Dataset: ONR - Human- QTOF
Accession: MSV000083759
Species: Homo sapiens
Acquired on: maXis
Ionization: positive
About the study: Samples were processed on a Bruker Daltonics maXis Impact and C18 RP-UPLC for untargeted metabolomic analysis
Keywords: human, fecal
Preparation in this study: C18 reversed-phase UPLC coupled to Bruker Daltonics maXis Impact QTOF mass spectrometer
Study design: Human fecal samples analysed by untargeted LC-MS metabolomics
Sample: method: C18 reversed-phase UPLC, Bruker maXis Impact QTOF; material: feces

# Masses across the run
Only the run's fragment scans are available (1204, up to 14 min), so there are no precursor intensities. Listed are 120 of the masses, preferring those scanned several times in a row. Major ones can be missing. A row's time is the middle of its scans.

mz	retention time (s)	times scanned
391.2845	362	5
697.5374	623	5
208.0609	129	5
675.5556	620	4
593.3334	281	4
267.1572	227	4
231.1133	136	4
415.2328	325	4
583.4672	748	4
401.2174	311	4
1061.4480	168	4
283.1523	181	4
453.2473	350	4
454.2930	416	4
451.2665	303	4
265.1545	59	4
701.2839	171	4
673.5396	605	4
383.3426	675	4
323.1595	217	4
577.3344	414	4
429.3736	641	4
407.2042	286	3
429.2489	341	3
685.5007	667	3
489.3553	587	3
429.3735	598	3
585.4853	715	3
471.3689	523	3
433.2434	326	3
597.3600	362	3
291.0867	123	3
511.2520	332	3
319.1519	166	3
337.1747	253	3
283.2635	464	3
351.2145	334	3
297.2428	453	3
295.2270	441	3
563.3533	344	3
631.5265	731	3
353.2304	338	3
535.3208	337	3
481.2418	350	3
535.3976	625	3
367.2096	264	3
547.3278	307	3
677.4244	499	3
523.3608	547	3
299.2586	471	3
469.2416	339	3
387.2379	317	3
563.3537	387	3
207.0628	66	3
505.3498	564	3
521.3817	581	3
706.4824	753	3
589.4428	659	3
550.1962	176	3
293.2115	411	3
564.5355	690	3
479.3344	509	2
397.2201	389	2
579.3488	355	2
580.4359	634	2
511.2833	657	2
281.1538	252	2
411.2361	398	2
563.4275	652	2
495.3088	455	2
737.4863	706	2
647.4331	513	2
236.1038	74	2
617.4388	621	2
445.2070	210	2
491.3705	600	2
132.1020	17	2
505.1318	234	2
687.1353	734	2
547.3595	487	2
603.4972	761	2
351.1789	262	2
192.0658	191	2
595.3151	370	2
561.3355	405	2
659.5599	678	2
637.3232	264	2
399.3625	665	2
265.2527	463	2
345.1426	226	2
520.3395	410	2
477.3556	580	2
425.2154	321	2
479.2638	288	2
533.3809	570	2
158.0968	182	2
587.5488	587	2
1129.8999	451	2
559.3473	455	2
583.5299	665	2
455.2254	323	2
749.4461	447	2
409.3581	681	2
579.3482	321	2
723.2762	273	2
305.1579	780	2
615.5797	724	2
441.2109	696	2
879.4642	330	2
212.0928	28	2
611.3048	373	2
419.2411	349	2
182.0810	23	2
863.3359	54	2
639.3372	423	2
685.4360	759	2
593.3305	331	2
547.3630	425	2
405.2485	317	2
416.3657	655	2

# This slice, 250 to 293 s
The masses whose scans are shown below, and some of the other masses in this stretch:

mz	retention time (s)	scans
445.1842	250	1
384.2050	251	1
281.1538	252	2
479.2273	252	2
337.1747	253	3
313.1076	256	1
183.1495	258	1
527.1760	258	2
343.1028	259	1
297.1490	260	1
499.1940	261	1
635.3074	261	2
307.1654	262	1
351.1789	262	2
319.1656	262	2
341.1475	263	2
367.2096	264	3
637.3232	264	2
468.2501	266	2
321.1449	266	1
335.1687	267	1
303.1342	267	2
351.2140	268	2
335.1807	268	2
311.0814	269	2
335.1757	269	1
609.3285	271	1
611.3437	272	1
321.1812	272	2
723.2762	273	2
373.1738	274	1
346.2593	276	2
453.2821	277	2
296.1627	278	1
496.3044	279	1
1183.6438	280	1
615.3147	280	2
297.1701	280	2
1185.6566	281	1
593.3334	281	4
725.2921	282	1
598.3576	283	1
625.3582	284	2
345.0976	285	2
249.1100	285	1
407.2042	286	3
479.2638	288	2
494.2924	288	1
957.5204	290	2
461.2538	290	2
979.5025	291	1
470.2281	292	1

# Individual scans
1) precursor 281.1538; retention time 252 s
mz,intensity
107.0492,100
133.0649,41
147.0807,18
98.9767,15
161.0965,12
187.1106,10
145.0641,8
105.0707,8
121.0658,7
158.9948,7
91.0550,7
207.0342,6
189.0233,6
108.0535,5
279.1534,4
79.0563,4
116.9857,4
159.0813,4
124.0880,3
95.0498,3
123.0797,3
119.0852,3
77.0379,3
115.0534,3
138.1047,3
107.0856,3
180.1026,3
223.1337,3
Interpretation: Composition C19H21O2+; not identified further.
Structure candidates, most likely first: 4-[7-(4-hydroxyphenyl)hepta-1,6-dienyl]phenol, Oc1ccc(C=CCCCC=Cc2ccc(O)cc2)cc1 as [M+H]+ (0.07) | 1,7-bis(4-hydroxyphenyl)-(6E)-6-hepten-3-ol, Oc1ccc(C=CCCC(O)CCc2ccc(O)cc2)cc1 as [M+H-H2O]+ (0.05) | not listed (0.88)
Assigned peaks: m/z 91.0550 C7H7+ (C12H14O2 lost) | m/z 105.0707 C8H9+ (C11H12O2 lost) | m/z 107.0492 C7H7O+ (C12H14O lost) | m/z 121.0658 C8H9O+ (C11H12O lost) | m/z 133.0649 C9H9O+ (C10H12O lost) | m/z 147.0807 C10H11O+ (C9H10O lost) | m/z 161.0965 C11H13O+ (C8H8O lost)

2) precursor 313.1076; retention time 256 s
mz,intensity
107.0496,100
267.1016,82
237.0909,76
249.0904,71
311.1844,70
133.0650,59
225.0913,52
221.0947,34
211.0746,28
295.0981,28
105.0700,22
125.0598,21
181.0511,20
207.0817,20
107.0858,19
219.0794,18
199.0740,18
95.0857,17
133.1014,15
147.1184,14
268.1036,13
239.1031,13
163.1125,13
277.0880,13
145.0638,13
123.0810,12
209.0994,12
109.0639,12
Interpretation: Composition C18H17O5+; not identified further.
Assigned peaks: m/z 95.0857 C7H11+ | m/z 105.0700 C8H9+ | m/z 107.0496 C7H7O+ | m/z 107.0858 C8H11+ | m/z 123.0810 C8H11O+ (C10H6O4 lost) | m/z 125.0598 C7H9O2+ (C11H8O3 lost) | m/z 133.0650 C9H9O+ (C9H8O4 lost) | m/z 133.1014 C10H13+ (C8H4O5 lost) | m/z 207.0817 C15H11O+ (C3H6O4 lost) | m/z 225.0913 C15H13O2+ (C3H4O3 lost) | m/z 237.0909 C16H13O2+ (C2H4O3 lost) | m/z 249.0904 C17H13O2+ (CH2O2 + H2O lost) | m/z 267.1016 C17H15O3+ (CH2O2 lost) | m/z 295.0981 C18H15O4+ (H2O lost)

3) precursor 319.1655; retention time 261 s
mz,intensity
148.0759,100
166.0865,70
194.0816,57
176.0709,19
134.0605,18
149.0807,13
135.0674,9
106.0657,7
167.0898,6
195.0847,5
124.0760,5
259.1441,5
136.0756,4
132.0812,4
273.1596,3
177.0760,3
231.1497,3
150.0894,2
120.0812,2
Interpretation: Composition C17H23N2O4+; not identified further.
Assigned peaks: m/z 106.0657 C7H8N+ | m/z 124.0760 C7H10NO+ (C10H13NO3 lost) | m/z 134.0605 C8H8NO+ (C9H15NO3 lost) | m/z 136.0756 C8H10NO+ (C9H13NO3 lost) | m/z 148.0759 C9H10NO+ (C8H13NO3 lost) | m/z 166.0865 C9H12NO2+ (C8H11NO2 lost) | m/z 176.0709 C10H10NO2+ (C7H13NO2 lost) | m/z 194.0816 C10H12NO3+ (C7H11NO lost) | m/z 259.1441 C15H19N2O2+ (C2H4O2 lost)

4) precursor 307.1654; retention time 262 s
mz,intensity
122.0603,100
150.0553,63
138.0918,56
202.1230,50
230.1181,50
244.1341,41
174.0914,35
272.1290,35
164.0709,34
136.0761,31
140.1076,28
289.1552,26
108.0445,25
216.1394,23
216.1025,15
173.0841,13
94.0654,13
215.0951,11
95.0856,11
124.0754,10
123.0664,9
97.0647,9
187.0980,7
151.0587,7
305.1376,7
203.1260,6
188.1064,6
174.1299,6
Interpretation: Composition C16H23N2O4+; not identified further.
Assigned peaks: m/z 94.0654 C6H8N+ | m/z 95.0856 C7H11+ | m/z 97.0647 C6H9O+ | m/z 108.0445 C6H6NO+ (C10H17NO3 lost) | m/z 122.0603 C7H8NO+ (C9H15NO3 lost) | m/z 124.0754 C7H10NO+ (C9H13NO3 lost) | m/z 136.0761 C8H10NO+ (C8H13NO3 lost) | m/z 138.0918 C8H12NO+ (C8H11NO3 lost) | m/z 140.1076 C8H14NO+ (C8H9NO3 lost) | m/z 150.0553 C8H8NO2+ (C8H15NO2 lost) | m/z 164.0709 C9H10NO2+ (C7H13NO2 lost) | m/z 173.0841 C11H11NO+• | m/z 174.0914 C11H12NO+ (C5H11NO3 lost) | m/z 188.1064 C12H14NO+ (C4H9NO3 lost) | m/z 202.1230 C13H16NO+ (C3H7NO3 lost) | m/z 215.0951 C13H13NO2+• | m/z 216.1025 C13H14NO2+ (C3H9NO2 lost) | m/z 216.1394 C14H18NO+ (C2H5NO3 lost) | m/z 230.1181 C14H16NO2+ (C2H7NO2 lost) | m/z 244.1341 C15H18NO2+ (CH5NO2 lost) | m/z 272.1290 C16H18NO3+ (H2O + NH3 lost) | m/z 289.1552 C16H21N2O3+ (H2O lost)

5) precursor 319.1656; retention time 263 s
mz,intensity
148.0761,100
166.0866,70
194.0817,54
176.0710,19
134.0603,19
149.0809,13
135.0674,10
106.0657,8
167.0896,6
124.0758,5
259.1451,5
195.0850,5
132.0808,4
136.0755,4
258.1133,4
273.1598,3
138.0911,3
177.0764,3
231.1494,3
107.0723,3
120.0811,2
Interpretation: Composition C17H23N2O4+; not identified further.
Assigned peaks: m/z 106.0657 C7H8N+ | m/z 124.0758 C7H10NO+ (C10H13NO3 lost) | m/z 132.0808 C9H10N+ (C8H13NO4 lost) | m/z 134.0603 C8H8NO+ (C9H15NO3 lost) | m/z 148.0761 C9H10NO+ (C8H13NO3 lost) | m/z 166.0866 C9H12NO2+ (C8H11NO2 lost) | m/z 176.0710 C10H10NO2+ (C7H13NO2 lost) | m/z 194.0817 C10H12NO3+ (C7H11NO lost) | m/z 259.1451 C15H19N2O2+ (C2H4O2 lost)

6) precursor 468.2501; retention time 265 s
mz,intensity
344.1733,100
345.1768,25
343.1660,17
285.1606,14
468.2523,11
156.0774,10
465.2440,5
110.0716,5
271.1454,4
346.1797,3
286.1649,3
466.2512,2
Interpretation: Composition C26H34N3O5+; not identified further. May be an in-source fragment.
Assigned peaks: m/z 110.0716 C5H8N3+ | m/z 156.0774 C6H10N3O2+ | m/z 271.1454 C16H19N2O2+ (C10H15NO3 lost) | m/z 285.1606 C17H21N2O2+ (C9H13NO3 lost) | m/z 343.1660 C19H23N2O4+ (C7H11NO lost) | m/z 344.1733 C19H24N2O4+• | m/z 468.2523 C26H34N3O5+ precursor

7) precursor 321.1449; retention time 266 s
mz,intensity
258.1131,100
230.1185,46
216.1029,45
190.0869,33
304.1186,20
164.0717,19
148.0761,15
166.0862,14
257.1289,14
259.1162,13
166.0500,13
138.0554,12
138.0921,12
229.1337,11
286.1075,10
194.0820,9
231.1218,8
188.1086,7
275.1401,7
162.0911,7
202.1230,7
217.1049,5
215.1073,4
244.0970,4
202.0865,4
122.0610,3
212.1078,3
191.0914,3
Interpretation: Composition C16H21N2O5+; not identified further.
Assigned peaks: m/z 138.0554 C7H8NO2+ (C9H13NO3 lost) | m/z 138.0921 C8H12NO+ (C8H9NO4 lost) | m/z 148.0761 C9H10NO+ (C7H11NO4 lost) | m/z 162.0911 C10H12NO+ (C6H9NO4 lost) | m/z 164.0717 C9H10NO2+ (C7H11NO3 lost) | m/z 166.0500 C8H8NO3+ (C8H13NO2 lost) | m/z 166.0862 C9H12NO2+ (C7H9NO3 lost) | m/z 190.0869 C11H12NO2+ (C5H9NO3 lost) | m/z 194.0820 C10H12NO3+ (C6H9NO2 lost) | m/z 202.1230 C13H16NO+ (C3H5NO4 lost) | m/z 216.1029 C13H14NO2+ (C3H7NO3 lost) | m/z 229.1337 C14H17N2O+ (C2H4O4 lost) | m/z 230.1185 C14H16NO2+ (C2H5NO3 lost) | m/z 257.1289 C15H17N2O2+ (CH2O2 + H2O lost) | m/z 258.1131 C15H16NO3+ (CH5NO2 lost) | m/z 275.1401 C15H19N2O3+ (CH2O2 lost) | m/z 286.1075 C16H16NO4+ (H2O + NH3 lost) | m/z 304.1186 C16H18NO5+ (NH3 lost)

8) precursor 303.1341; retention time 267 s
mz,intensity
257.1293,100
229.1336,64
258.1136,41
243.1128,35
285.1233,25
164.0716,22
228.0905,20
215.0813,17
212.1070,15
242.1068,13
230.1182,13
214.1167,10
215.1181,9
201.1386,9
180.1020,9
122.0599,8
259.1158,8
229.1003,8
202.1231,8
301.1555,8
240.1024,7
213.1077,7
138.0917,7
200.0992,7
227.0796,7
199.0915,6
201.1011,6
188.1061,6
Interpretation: Ion C16H19N2O4+, likely [M+H]+ of C16H18N2O4; structure open.
Structure candidates for C16H18N2O4 [M+H]+, most likely first: C=CC1=C(C)C(=CC2=C(C)C(CCC(=O)O)C(=O)N2)NC1=O (0.16) | C=CC1=C(C)C(=O)NC1=CC1=C(C)C(CCC(=O)O)C(=O)N1 (0.11) | CC1CN1C1=CC(=O)c2c(c(CO)c(C=CCO)n2C)C1=O (0.04) | not listed (0.69)
Assigned peaks: m/z 122.0599 C7H8NO+ (C9H11NO3 lost) | m/z 138.0917 C8H12NO+ (C8H7NO3 lost) | m/z 164.0716 C9H10NO2+ (C7H9NO2 lost) | m/z 180.1020 C10H14NO2+ (C6H5NO2 lost) | m/z 201.1386 C13H17N2+ (C3H2O4 lost) | m/z 202.1231 C13H16NO+ (C3H3NO3 lost) | m/z 212.1070 C14H14NO+ (C2H5NO3 lost) | m/z 215.0813 C12H11N2O2+ (C4H8O2 lost) | m/z 215.1181 C13H15N2O+ (C3H4O3 lost) | m/z 228.0905 C13H12N2O2+• | m/z 229.1336 C14H17N2O+ (C2H2O3 lost) | m/z 230.1182 C14H16NO2+ (C2H3NO2 lost) | m/z 240.1024 C15H14NO2+ (CH5NO2 lost) | m/z 243.1128 C14H15N2O2+ (C2H4O2 lost) | m/z 257.1293 C15H17N2O2+ (CH2O2 lost) | m/z 258.1136 C15H16NO3+ (CH3NO lost) | m/z 285.1233 C16H17N2O3+ (H2O lost)

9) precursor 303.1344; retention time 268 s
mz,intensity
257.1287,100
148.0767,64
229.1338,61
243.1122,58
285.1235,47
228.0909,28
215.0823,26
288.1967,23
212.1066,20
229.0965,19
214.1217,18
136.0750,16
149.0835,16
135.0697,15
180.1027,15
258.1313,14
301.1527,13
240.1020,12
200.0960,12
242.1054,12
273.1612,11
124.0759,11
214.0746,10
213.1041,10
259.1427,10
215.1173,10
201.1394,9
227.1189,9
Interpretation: Ion C16H19N2O4+, likely [M+H]+ of C16H18N2O4; structure open.
Assigned peaks: m/z 124.0759 C7H10NO+ (C9H9NO3 lost) | m/z 148.0767 C9H10NO+ (C7H9NO3 lost) | m/z 149.0835 C9H11NO+• | m/z 180.1027 C10H14NO2+ (C6H5NO2 lost) | m/z 201.1394 C13H17N2+ (C3H2O4 lost) | m/z 212.1066 C14H14NO+ (C2H5NO3 lost) | m/z 214.0746 C12H10N2O2+• | m/z 215.0823 C12H11N2O2+ (C4H8O2 lost) | m/z 227.1189 C14H15N2O+ (C2H4O3 lost) | m/z 229.1338 C14H17N2O+ (C2H2O3 lost) | m/z 240.1020 C15H14NO2+ (CH5NO2 lost) | m/z 242.1054 C14H14N2O2+• | m/z 243.1122 C14H15N2O2+ (C2H4O2 lost) | m/z 257.1287 C15H17N2O2+ (CH2O2 lost) | m/z 285.1235 C16H17N2O3+ (H2O lost)

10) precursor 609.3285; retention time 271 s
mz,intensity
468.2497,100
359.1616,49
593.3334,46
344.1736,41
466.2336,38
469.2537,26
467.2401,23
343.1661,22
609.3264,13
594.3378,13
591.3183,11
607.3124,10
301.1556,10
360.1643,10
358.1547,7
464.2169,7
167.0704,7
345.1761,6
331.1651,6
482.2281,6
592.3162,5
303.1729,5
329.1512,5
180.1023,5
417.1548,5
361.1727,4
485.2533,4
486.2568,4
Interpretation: Ion C33H45N4O7+, likely [M+H]+ of C33H44N4O7; structure open. Likely class: Tetrapyrroles and derivatives.
Structure candidates for C33H44N4O7 [M+H]+, most likely first: C=CC1=C(C)C(Cc2[nH]c(Cc3[nH]c(CC4NC(=O)C(C)C4CCO)c(C)c3CCC(=O)O)c(CCC(=O)O)c2C)NC1=O (0.15) | C=CC1=C(C)C(C(O)C2NC(=Cc3[nH]c(CC4NC(=O)C(C)C4CC)c(C)c3CCC(=O)O)C(CCC(=O)O)=C2C)NC1=O (in silico) (0.03) | not listed (0.82)
Assigned peaks: m/z 167.0704 C9H11O3+ | m/z 180.1023 C10H14NO2+ | m/z 301.1556 C17H21N2O3+ | m/z 329.1512 C18H21N2O4+ | m/z 331.1651 C18H23N2O4+ | m/z 343.1661 C19H23N2O4+ | m/z 344.1736 C19H24N2O4+• | m/z 358.1547 C22H20N3O2+ | m/z 359.1616 C19H23N2O5+ | m/z 361.1727 C14H25N4O7+ | m/z 464.2169 C26H30N3O5+ (C7H15NO2 lost) | m/z 466.2336 C26H32N3O5+ (C7H13NO2 lost) | m/z 468.2497 C26H34N3O5+ (C7H11NO2 lost) | m/z 482.2281 C26H32N3O6+ (C7H13NO lost) | m/z 485.2533 C28H37O7+ (C5H8N4 lost) | m/z 591.3183 C33H43N4O6+ (H2O lost) | m/z 609.3264 C33H45N4O7+ precursor

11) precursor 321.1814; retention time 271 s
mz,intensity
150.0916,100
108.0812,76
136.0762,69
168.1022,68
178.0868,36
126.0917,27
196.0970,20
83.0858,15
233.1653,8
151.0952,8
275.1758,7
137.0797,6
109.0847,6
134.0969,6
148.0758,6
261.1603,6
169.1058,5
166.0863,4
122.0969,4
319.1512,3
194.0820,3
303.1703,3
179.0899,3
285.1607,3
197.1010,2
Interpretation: Composition C17H25N2O4+; not identified further.
Assigned peaks: m/z 83.0858 C6H11+ | m/z 108.0812 C7H10N+ | m/z 126.0917 C7H12NO+ (C10H13NO3 lost) | m/z 134.0969 C9H12N+ (C8H13NO4 lost) | m/z 136.0762 C8H10NO+ (C9H15NO3 lost) | m/z 148.0758 C9H10NO+ (C8H15NO3 lost) | m/z 150.0916 C9H12NO+ (C8H13NO3 lost) | m/z 166.0863 C9H12NO2+ (C8H13NO2 lost) | m/z 168.1022 C9H14NO2+ (C8H11NO2 lost) | m/z 178.0868 C10H12NO2+ (C7H13NO2 lost) | m/z 196.0970 C10H14NO3+ (C7H11NO lost) | m/z 233.1653 C14H21N2O+ (C3H4O3 lost) | m/z 261.1603 C15H21N2O2+ (C2H4O2 lost) | m/z 275.1758 C16H23N2O2+ (CH2O2 lost)

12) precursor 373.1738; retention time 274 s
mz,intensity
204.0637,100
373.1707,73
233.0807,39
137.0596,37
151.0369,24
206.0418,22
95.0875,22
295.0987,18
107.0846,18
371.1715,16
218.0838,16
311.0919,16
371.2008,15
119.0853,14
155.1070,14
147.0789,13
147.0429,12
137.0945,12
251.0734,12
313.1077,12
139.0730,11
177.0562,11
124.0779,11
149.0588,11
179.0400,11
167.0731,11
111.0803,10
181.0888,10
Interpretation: Low-mass fragments fit 155.1070 C9H15O2+, 119.0853 C9H11+. Formula: undetermined. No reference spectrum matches.

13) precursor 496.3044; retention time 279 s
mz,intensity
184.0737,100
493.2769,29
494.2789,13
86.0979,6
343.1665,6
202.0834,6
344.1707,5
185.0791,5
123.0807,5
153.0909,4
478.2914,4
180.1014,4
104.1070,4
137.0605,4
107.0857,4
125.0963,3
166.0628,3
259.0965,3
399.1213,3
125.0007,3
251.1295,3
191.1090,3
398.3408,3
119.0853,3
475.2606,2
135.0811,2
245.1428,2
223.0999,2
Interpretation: Ion C23H47NO8P+, likely [M+H]+ of C23H46NO8P; structure open. Likely class: Glycerophospholipids.
Assigned peaks: m/z 123.0807 C8H11O+ | m/z 153.0909 C9H13O2+ | m/z 184.0737 C5H15NO4P+ | m/z 202.0834 C5H17NO5P+

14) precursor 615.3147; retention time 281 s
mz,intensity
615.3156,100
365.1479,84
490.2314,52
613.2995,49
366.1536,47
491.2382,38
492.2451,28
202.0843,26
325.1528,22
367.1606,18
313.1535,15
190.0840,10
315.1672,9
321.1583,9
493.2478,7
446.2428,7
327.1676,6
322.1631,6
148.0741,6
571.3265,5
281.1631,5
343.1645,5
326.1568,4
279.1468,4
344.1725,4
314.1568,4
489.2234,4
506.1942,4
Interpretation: Tentatively Urobilinogen, CCC1=C(C)C(Cc2[nH]c(Cc3[nH]c(CC4NC(=O)C(C)=C4CC)c(C)c3CCC(=O)O)c(CCC(=O)O)c2C)NC1=O (C33H44N4O6, [M+Na]+). Likely class: Tetrapyrroles and derivatives.
Structure candidates for C33H44N4O6 [M+Na]+, most likely first: Urobilinogen, CCC1=C(C)C(Cc2[nH]c(Cc3[nH]c(CC4NC(=O)C(C)=C4CC)c(C)c3CCC(=O)O)c(CCC(=O)O)c2C)NC1=O (0.62) | CCC1=C(C)C(Cc2[nH]c(Cc3[nH]c(CC4NC(=O)C(CC)=C4C)c(C)c3CCC(=O)O)c(CCC(=O)O)c2C)NC1=O (0.05) | not listed (0.33)
Assigned peaks: m/z 148.0741 C7H11NNaO+ | m/z 190.0840 C9H13NNaO2+ | m/z 202.0843 C10H13NNaO2+ | m/z 281.1631 C16H22N2NaO+ | m/z 313.1535 C16H22N2NaO3+ | m/z 321.1583 C18H22N2NaO2+ | m/z 322.1631 C15H25NNaO5+ | m/z 344.1725 C20H23N3NaO+ | m/z 366.1536 C16H22N4O6+• | m/z 490.2314 C26H33N3NaO5+ (C7H11NO lost) | m/z 491.2382 C26H34N3NaO5+• | m/z 571.3265 C32H44N4NaO4+ (CO2 lost) | m/z 615.3156 C33H44N4NaO6+ precursor

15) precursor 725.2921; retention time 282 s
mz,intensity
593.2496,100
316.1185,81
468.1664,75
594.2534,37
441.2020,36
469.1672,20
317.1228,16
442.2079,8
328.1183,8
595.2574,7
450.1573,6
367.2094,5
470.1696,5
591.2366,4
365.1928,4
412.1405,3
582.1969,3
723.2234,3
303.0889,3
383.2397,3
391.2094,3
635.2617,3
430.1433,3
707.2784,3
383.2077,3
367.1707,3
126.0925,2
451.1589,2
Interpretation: Ion formula probably C37H45N2O13+.
Assigned peaks: m/z 316.1185 C17H18NO5+ | m/z 328.1183 C18H18NO5+ | m/z 367.2094 C15H31N2O8+ | m/z 441.2020 C24H29N2O6+ | m/z 450.1573 C25H24NO7+ | m/z 468.1664 C25H26NO8+ | m/z 591.2366 C32H35N2O9+ (C5H10O4 lost) | m/z 593.2496 C32H37N2O9+ (C5H8O4 lost)

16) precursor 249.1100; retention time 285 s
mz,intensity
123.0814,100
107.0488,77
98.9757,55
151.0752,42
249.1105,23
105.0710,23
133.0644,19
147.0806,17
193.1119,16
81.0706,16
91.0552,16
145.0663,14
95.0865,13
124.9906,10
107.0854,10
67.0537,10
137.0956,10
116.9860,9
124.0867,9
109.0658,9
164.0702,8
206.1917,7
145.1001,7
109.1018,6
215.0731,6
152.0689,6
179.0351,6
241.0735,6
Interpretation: Ion formula probably C12H18NaO4+.
Assigned peaks: m/z 67.0537 C5H7+ (C7H11NaO4 lost) | m/z 81.0706 C6H9+ (C6H9NaO4 lost) | m/z 91.0552 C7H7+ (C5H11NaO4 lost) | m/z 95.0865 C7H11+ (C5H7NaO4 lost) | m/z 105.0710 C8H9+ (C4H9NaO4 lost) | m/z 107.0488 C7H7O+ (C5H11NaO3 lost) | m/z 107.0854 C8H11+ (C4H7NaO4 lost) | m/z 109.0658 C7H9O+ (C5H9NaO3 lost) | m/z 109.1018 C8H13+ (C4H5NaO4 lost) | m/z 123.0814 C8H11O+ (C4H7NaO3 lost) | m/z 133.0644 C9H9O+ | m/z 137.0956 C9H13O+ (C3H5NaO3 lost) | m/z 147.0806 C10H11O+ | m/z 151.0752 C9H11O2+ (C3H7NaO2 lost) | m/z 249.1105 C12H18NaO4+ precursor

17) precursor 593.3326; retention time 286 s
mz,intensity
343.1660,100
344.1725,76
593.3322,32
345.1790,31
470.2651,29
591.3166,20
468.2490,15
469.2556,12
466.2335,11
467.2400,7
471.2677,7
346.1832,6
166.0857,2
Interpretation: Appears at about the same time as scan 14, and the two masses fit one molecule, C33H44N4O6, as [M+Na]+ there and [M+H]+ here. So this ion is probably C33H45N4O6+.
Structure candidates for C33H44N4O6 [M+H]+, most likely first: CCC1=C(C)C(=O)NC1CC1=NC(=Cc2[nH]c(CC3NC(=O)C(CC)C3C)c(C)c2CCC(=O)O)C(CCC(=O)O)=C1C (in silico) (0.12) | CCC=C(C)C(Cc1[nH]c(C=C2N=C(CC3NC(=O)C(C)=C3CC)C(C)=C2CCC(=O)O)c(CCC(=O)O)c1C)NC=O (0.04) | not listed (0.84)
Assigned peaks: m/z 343.1660 C19H23N2O4+ | m/z 344.1725 C19H24N2O4+• | m/z 345.1790 C14H25N4O6+ | m/z 466.2335 C26H32N3O5+ (C7H13NO lost) | m/z 468.2490 C26H34N3O5+ (C7H11NO lost) | m/z 470.2651 C26H36N3O5+ (C7H9NO lost) | m/z 593.3322 C33H45N4O6+ precursor

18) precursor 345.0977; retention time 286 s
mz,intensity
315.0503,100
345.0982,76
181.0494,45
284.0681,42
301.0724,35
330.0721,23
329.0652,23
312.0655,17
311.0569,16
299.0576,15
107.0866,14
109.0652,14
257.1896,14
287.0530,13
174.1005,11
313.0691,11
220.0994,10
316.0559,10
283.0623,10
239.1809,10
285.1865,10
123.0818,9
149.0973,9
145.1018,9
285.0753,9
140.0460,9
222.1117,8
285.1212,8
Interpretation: Composition C18H17O7+; not identified further. Likely class: Flavonoids.
Structure candidates for C18H16O7 [M+H]+, most likely first: Cirsilineol, COc1cc(-c2cc(=O)c3c(O)c(OC)c(OC)cc3o2)ccc1O (0.21) | Eupatorin, COc1ccc(-c2cc(=O)c3c(O)c(OC)c(OC)cc3o2)cc1O (0.03) | not listed (0.76)
Assigned peaks: m/z 107.0866 C8H11+ | m/z 109.0652 C7H9O+ | m/z 145.1018 C11H13+ (C7H4O7 lost) | m/z 149.0973 C10H13O+ (C8H4O6 lost) | m/z 181.0494 C9H9O4+ (C9H8O3 lost) | m/z 284.0681 C16H12O5+• | m/z 285.0753 C16H13O5+ (C2H4O2 lost) | m/z 301.0724 C16H13O6+ (C2H4O lost) | m/z 311.0569 C17H11O6+ | m/z 315.0503 C16H11O7+ (C2H6 lost) | m/z 329.0652 C17H13O7+ (CH4 lost) | m/z 345.0982 C18H17O7+ precursor

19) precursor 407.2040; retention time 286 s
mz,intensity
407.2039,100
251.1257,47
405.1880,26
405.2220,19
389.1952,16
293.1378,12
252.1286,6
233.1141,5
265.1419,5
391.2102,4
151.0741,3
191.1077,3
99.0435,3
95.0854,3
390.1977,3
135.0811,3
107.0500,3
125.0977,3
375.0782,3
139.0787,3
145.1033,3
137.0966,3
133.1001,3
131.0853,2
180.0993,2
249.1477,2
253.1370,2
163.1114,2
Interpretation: Ion formula probably C20H32NaO7+.
Assigned peaks: m/z 95.0854 C7H11+ | m/z 99.0435 C5H7O2+ | m/z 107.0500 C7H7O+ | m/z 131.0853 C10H11+ | m/z 135.0811 C9H11O+ | m/z 137.0966 C9H13O+ | m/z 151.0741 C7H12NaO2+ | m/z 163.1114 C11H15O+ | m/z 191.1077 C12H15O2+ | m/z 249.1477 C13H22NaO3+ (C7H10O4 lost) | m/z 251.1257 C12H20NaO4+ (C8H12O3 lost) | m/z 265.1419 C13H22NaO4+ (C7H10O3 lost) | m/z 389.1952 C20H30NaO6+ (H2O lost) | m/z 407.2039 C20H32NaO7+ precursor

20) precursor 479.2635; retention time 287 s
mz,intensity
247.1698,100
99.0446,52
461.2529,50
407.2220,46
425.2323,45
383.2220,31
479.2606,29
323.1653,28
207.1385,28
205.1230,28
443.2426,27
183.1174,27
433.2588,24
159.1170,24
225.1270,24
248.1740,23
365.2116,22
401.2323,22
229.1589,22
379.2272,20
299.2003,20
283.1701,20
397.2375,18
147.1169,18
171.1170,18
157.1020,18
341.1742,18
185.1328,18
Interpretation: Composition C26H39O8+; not identified further.
Assigned peaks: m/z 99.0446 C5H7O2+ | m/z 147.1169 C11H15+ | m/z 157.1020 C12H13+ | m/z 159.1170 C12H15+ | m/z 171.1170 C13H15+ | m/z 183.1174 C14H15+ | m/z 185.1328 C14H17+ | m/z 205.1230 C13H17O2+ | m/z 207.1385 C13H19O2+ | m/z 225.1270 C16H17O+ | m/z 229.1589 C16H21O+ | m/z 247.1698 C16H23O2+ | m/z 283.1701 C19H23O2+ (C7H16O6 lost) | m/z 299.2003 C20H27O2+ (C6H12O6 lost) | m/z 365.2116 C24H29O3+ | m/z 379.2272 C25H31O3+ | m/z 383.2220 C24H31O4+ | m/z 397.2375 C25H33O4+ | m/z 401.2323 C24H33O5+ (C2H6O3 lost) | m/z 407.2220 C26H31O4+ | m/z 425.2323 C26H33O5+ (3 H2O lost) | m/z 433.2588 C25H37O6+ (CH2O2 lost) | m/z 443.2426 C26H35O6+ (2 H2O lost) | m/z 461.2529 C26H37O7+ (H2O lost) | m/z 479.2606 C26H39O8+ precursor

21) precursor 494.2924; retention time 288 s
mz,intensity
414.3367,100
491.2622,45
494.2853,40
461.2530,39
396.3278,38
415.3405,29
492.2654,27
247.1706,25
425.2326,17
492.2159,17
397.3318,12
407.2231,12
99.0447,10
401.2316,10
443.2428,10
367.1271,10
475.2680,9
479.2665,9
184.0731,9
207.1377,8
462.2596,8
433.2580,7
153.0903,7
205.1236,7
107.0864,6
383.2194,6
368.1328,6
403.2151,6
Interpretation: Ion formula probably C27H44NO5S+. This scan alone may not settle the call.

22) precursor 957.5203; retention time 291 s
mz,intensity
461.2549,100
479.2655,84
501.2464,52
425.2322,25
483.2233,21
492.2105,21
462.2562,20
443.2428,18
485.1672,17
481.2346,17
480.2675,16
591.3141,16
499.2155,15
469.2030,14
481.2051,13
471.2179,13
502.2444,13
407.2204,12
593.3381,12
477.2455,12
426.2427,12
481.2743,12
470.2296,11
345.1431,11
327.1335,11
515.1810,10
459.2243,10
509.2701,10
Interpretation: Ion formula probably C52H77O16+. This scan alone may not settle the call.
Assigned peaks: m/z 425.2322 C26H33O5+ | m/z 426.2427 C26H34O5+• | m/z 443.2428 C26H35O6+ | m/z 459.2243 C22H35O10+ | m/z 461.2549 C26H37O7+ | m/z 469.2030 C30H29O5+ | m/z 470.2296 C27H34O7+• | m/z 471.2179 C30H31O5+ | m/z 477.2455 C33H33O3+ | m/z 479.2655 C26H39O8+ | m/z 481.2743 C33H37O3+ | m/z 483.2233 C24H35O10+ | m/z 485.1672 C22H29O12+ | m/z 492.2105 C36H28O2+• | m/z 509.2701 C34H37O4+ | m/z 515.1810 C41H23+ | m/z 593.3381 C25H53O15+

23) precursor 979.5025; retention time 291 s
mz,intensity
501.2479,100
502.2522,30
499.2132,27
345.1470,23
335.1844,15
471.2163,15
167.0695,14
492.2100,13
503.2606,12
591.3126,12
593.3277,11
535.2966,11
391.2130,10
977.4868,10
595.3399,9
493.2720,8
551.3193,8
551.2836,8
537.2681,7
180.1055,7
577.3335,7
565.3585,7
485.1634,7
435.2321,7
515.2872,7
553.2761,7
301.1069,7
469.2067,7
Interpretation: Ion formula probably C52H76NaO16+. Another ion of the same compound would help confirm this.
Assigned peaks: m/z 301.1069 C17H17O5+ | m/z 335.1844 C17H28NaO5+ | m/z 345.1470 C21H22NaO3+ | m/z 391.2130 C22H31O6+ | m/z 485.1634 C20H30NaO12+ | m/z 492.2100 C36H28O2+• | m/z 493.2720 C32H38NaO3+ | m/z 499.2132 C31H31O6+ | m/z 515.2872 C26H43O10+ | m/z 553.2761 C30H42NaO8+ | m/z 577.3335 C30H50NaO9+ | m/z 591.3126 C30H48NaO10+ | m/z 593.3277 C37H46NaO5+ | m/z 595.3399 C37H48NaO5+

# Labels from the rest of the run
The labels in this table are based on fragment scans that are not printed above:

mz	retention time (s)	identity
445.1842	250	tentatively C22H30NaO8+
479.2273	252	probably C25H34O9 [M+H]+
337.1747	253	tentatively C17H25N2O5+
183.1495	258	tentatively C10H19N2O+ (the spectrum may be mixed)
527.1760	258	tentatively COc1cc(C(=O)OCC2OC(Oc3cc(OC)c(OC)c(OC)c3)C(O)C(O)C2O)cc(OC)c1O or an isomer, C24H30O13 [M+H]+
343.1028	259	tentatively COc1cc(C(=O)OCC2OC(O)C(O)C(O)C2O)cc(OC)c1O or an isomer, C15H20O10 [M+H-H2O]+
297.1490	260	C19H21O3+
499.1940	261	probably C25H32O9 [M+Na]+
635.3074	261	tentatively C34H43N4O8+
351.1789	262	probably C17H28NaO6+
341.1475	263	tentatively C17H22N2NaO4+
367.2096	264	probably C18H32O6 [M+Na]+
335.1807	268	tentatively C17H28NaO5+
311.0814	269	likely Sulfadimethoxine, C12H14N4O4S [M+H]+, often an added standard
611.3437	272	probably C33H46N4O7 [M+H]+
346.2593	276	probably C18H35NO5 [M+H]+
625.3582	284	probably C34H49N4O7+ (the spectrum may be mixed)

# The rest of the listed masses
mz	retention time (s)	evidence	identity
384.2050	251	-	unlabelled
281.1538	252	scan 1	C19H21O2+
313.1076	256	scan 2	C18H17O5+
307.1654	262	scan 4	C16H23N2O4+
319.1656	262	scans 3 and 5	C17H23N2O4+
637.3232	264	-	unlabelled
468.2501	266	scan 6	probably C26H34N3O5+
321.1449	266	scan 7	C16H21N2O5+
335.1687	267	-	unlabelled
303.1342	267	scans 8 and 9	probably C16H18N2O4 [M+H]+
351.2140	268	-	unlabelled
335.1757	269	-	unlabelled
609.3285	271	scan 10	probably C33H44N4O7 [M+H]+
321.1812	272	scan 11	C17H25N2O4+
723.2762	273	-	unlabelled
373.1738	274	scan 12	unlabelled
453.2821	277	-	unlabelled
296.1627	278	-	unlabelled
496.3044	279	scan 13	probably C23H46NO8P [M+H]+
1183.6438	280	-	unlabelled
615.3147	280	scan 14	tentatively Urobilinogen, C33H44N4O6 [M+Na]+
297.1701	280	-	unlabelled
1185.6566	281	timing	probably [2M+H]+ of the molecule that gives 615.3147 (tentatively Urobilinogen)
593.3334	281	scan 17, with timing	probably [M+H]+ of the molecule that gives 615.3147 (tentatively Urobilinogen)
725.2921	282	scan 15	tentatively C37H45N2O13+
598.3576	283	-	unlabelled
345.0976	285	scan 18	C18H17O7+
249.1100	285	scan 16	tentatively C12H18NaO4+
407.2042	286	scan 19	tentatively C20H32NaO7+
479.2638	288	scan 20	C26H39O8+
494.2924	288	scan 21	tentatively C27H44NO5S+
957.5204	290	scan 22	tentatively C52H77O16+
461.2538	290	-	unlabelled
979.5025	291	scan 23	tentatively C52H76NaO16+
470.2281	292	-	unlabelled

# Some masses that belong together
- At 280 s, 3 masses probably come from one molecule, tentatively Urobilinogen (C33H44N4O6): 615.3147 [M+Na]+, 593.3334 [M+H]+ and 1185.6566 [2M+H]+.